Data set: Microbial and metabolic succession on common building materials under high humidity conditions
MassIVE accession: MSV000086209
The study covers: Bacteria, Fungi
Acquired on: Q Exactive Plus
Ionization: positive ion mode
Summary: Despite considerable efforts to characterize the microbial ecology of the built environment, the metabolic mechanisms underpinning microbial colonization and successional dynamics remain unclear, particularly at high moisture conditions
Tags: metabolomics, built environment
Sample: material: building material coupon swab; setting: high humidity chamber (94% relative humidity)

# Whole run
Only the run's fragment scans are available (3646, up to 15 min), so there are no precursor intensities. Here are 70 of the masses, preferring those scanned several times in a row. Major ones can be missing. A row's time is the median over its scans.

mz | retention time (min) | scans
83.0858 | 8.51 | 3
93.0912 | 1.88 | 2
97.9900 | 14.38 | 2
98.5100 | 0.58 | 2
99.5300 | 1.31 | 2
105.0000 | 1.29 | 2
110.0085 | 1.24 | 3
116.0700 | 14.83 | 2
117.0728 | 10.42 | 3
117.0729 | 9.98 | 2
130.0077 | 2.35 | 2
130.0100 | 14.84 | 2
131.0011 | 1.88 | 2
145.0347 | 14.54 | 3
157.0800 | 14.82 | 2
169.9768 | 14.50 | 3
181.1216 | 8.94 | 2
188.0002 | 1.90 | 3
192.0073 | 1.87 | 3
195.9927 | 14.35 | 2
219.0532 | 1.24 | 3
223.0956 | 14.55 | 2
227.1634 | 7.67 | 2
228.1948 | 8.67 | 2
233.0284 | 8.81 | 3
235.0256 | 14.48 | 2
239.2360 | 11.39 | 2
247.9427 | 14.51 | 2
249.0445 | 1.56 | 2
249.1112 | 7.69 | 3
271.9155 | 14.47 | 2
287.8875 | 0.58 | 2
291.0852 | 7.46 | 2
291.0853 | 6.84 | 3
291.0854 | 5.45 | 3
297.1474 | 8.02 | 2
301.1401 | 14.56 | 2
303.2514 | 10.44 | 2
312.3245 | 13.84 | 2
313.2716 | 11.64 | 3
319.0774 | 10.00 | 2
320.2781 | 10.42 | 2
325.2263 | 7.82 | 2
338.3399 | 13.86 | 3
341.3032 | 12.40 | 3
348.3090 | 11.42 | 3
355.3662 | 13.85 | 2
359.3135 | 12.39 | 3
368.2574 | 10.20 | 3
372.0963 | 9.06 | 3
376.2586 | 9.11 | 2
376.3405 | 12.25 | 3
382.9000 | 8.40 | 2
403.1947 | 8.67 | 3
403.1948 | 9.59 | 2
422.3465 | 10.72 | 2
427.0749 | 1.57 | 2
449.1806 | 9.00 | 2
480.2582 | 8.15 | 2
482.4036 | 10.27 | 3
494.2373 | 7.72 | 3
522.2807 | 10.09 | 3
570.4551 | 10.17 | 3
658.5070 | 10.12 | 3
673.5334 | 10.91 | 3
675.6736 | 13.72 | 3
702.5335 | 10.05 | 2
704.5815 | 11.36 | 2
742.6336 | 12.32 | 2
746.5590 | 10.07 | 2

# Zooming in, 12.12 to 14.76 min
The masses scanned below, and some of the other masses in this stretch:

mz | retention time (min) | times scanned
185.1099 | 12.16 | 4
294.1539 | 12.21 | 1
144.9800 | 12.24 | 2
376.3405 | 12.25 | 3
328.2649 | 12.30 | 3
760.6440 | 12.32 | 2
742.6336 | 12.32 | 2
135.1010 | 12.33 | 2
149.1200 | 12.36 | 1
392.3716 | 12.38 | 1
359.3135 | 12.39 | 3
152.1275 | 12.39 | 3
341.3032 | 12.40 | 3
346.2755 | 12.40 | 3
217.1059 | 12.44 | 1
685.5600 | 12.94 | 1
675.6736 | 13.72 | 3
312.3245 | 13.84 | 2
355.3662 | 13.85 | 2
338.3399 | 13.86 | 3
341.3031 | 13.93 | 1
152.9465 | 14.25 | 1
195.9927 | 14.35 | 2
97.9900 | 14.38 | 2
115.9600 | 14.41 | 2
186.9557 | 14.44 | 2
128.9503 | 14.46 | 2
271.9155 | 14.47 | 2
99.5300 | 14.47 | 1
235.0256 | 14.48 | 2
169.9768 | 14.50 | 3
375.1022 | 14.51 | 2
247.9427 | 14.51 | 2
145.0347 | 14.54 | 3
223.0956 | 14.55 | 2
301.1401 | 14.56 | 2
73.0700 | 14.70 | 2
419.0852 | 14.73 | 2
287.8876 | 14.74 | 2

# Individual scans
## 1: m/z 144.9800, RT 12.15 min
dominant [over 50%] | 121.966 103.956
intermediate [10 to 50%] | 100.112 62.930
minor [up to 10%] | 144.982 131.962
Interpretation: Likely inorganic or metal-containing ion.

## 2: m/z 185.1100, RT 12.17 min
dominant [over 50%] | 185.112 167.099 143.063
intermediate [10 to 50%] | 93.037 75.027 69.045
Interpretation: Losses from the precursor: H2O to 167.099, C3H6 to 143.063. Fragments with one fitting formula: 69.045 C3H5N2+. Formula: undetermined. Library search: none.

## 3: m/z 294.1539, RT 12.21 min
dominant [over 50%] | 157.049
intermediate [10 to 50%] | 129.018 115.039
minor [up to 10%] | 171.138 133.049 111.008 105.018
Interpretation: Likely Triethyl citrate, CCOC(=O)CC(O)(CC(=O)OCC)C(=O)OCC (C12H20O7, [M+NH4]+).
Peak assignments: 157.049 = C7H9O4+; 129.018 = C5H5O4+; 115.039 = C5H7O3+ loss of C7H17NO4
Chance of each structure for C12H20O7 [M+NH4]+: Triethyl citrate, CCOC(=O)CC(O)(CC(=O)OCC)C(=O)OCC 0.88; none of these 0.12

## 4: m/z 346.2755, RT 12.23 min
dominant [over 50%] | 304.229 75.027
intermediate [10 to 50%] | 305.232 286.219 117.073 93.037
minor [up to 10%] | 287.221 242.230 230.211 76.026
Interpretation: Losses from the precursor: C3H6 to 304.229. Tentative formulas, best first: C19H40NO2S+ 0.18. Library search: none.

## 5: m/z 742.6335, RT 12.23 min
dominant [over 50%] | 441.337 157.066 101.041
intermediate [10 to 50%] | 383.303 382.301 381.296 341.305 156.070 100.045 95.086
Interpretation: Fragments with one fitting formula: 95.086 C7H11+. Formula: undetermined. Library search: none.

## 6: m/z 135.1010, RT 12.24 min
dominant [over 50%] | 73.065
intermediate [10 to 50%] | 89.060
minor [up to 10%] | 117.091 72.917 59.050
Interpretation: Likely 2-(2-Ethoxyethoxy)ethanol, CCOCCOCCO (C6H14O3, [M+H]+).
Peak assignments: 89.060 = C4H9O2+ loss of C2H6O; 73.065 = C4H9O+ (piece *CCOCC)
Chance of each structure for C6H14O3 [M+H]+: 2-(2-Ethoxyethoxy)ethanol, CCOCCOCCO 0.80; none of these 0.20

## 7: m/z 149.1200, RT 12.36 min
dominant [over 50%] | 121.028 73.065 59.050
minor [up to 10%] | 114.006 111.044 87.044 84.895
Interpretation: Formula: undetermined. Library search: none.

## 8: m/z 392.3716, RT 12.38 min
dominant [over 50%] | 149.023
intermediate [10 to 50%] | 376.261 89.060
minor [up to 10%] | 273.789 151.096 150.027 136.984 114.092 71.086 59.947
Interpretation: Best ion formula, uncertain: C22H50NO4+. This spectrum alone may not be enough to confirm it.

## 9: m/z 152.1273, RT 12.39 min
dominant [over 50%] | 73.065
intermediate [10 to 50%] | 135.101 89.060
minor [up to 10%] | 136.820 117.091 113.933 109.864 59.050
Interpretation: Likely 2-(2-Ethoxyethoxy)ethanol, CCOCCOCCO (C6H14O3, [M+NH4]+). Likely class: Organooxygen compounds.
Peak assignments: 135.101 = C6H15O3+ loss of NH3; 117.091 = C6H13O2+ loss of H2O + NH3; 89.060 = C4H9O2+; 73.065 = C4H9O+ (piece *CCOCC); 59.050 = C3H7O+
Chance of each structure for C6H14O3 [M+NH4]+: 2-(2-Ethoxyethoxy)ethanol, CCOCCOCCO 0.81; none of these 0.19

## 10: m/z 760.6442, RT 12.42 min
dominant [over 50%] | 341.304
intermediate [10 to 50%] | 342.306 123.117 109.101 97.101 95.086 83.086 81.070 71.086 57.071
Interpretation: Fragments with one fitting formula: 123.117 C9H15+, 109.101 C8H13+, 97.101 C7H13+, 95.086 C7H11+, 83.086 C6H11+, 81.070 C6H9+, 71.086 C5H11+, 57.071 C4H9+. Formula: undetermined. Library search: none.

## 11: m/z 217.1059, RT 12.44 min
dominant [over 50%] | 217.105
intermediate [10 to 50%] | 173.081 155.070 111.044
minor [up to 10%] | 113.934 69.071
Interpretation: [M+H]+ of C10H16O5; best candidate, uncertain: Lactone G (AA-DEG), O=C1CCCCC(=O)OCCOCCO1.
Peak assignments: 217.105 = C10H17O5+ precursor; 173.081 = C8H13O4+ loss of C2H4O; 155.070 = C8H11O3+ loss of C2H6O2; 111.044 = C6H7O2+ loss of C4H10O3; 69.071 = C5H9+ loss of C5H8O5
Chance of each structure: Lactone G (AA-DEG), O=C1CCCCC(=O)OCCOCCO1 as [M+H]+ 0.66; bis(2-hydroxyethyl) hexanedioate, O=C(CCCCC(=O)OCCO)OCCO as [M+H-H2O]+ 0.07; 6-[2-(2-hydroxyethoxy)ethoxy]-6-oxohexanoic acid, O=C(O)CCCCC(=O)OCCOCCO as [M+H-H2O]+ 0.06; none of these 0.21

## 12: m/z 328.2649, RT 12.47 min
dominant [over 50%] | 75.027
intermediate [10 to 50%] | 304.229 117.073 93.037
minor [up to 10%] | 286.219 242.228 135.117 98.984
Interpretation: Tentative formulas, best first: C19H38NOS+ 0.22. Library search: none.

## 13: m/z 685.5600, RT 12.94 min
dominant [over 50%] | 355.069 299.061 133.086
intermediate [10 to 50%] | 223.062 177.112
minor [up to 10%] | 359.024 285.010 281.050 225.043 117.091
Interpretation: Likely siloxane background ion.

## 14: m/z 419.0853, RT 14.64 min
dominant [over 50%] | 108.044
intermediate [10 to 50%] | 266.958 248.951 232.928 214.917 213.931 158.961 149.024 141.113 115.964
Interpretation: Likely inorganic or metal-containing ion.

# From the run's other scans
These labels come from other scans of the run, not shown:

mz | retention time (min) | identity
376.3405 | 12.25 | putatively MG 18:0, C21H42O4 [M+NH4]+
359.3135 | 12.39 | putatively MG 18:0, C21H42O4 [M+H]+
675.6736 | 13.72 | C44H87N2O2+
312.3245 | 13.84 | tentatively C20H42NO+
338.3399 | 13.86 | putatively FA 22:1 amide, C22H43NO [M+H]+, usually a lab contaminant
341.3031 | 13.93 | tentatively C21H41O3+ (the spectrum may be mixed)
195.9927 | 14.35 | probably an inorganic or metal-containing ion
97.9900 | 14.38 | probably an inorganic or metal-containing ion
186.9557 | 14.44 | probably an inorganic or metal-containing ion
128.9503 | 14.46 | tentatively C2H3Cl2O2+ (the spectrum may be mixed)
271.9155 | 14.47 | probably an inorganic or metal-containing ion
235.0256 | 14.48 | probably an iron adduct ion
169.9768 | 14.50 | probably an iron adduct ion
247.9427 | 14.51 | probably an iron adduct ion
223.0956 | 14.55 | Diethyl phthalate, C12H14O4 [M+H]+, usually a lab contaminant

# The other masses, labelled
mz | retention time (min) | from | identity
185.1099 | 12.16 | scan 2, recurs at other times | unknown (perhaps background, or a peak's tail)
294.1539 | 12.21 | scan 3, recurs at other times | likely Triethyl citrate, C12H20O7 [M+NH4]+, usually a lab contaminant (perhaps background, or a peak's tail)
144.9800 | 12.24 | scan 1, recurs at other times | probably an inorganic or metal-containing ion (perhaps background, or a peak's tail)
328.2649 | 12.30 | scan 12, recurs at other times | unknown (perhaps background, or a peak's tail)
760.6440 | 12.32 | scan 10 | unknown
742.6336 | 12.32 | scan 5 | unknown
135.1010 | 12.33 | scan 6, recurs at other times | likely 2-(2-Ethoxyethoxy)ethanol, C6H14O3 [M+H]+, usually a lab contaminant (perhaps background, or a peak's tail)
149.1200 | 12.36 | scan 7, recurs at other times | unknown (perhaps background, or a peak's tail)
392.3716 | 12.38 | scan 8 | tentatively C22H50NO4+
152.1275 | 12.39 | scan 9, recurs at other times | likely 2-(2-Ethoxyethoxy)ethanol, C6H14O3 [M+NH4]+, usually a lab contaminant (perhaps background, or a peak's tail)
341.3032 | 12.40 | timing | probably [M+H-H2O]+ of the molecule that gives 359.3135 (putatively MG 18:0)
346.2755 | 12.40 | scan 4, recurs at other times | unknown (perhaps background, or a peak's tail)
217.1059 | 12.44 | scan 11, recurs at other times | tentatively Lactone G (AA-DEG), C10H16O5 [M+H]+, usually a lab contaminant (perhaps background, or a peak's tail)
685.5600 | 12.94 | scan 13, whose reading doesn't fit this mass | unknown
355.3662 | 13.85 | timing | probably [M+NH4]+ of the molecule that gives 338.3399 (putatively FA 22:1 amide), usually a lab contaminant
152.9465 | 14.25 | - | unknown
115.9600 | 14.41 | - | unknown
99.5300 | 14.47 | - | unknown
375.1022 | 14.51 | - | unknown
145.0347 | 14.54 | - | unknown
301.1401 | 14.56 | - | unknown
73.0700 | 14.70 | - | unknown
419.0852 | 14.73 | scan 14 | probably an inorganic or metal-containing ion
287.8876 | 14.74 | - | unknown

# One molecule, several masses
- At 12.39 min, 2 masses probably come from one molecule, putatively MG 18:0 (C21H42O4): 359.3135 [M+H]+ and 341.3032 [M+H-H2O]+.
- At 13.86 min, 2 masses probably come from one molecule, putatively FA 22:1 amide (C22H43NO), usually a lab contaminant: 338.3399 [M+H]+ and 355.3662 [M+NH4]+.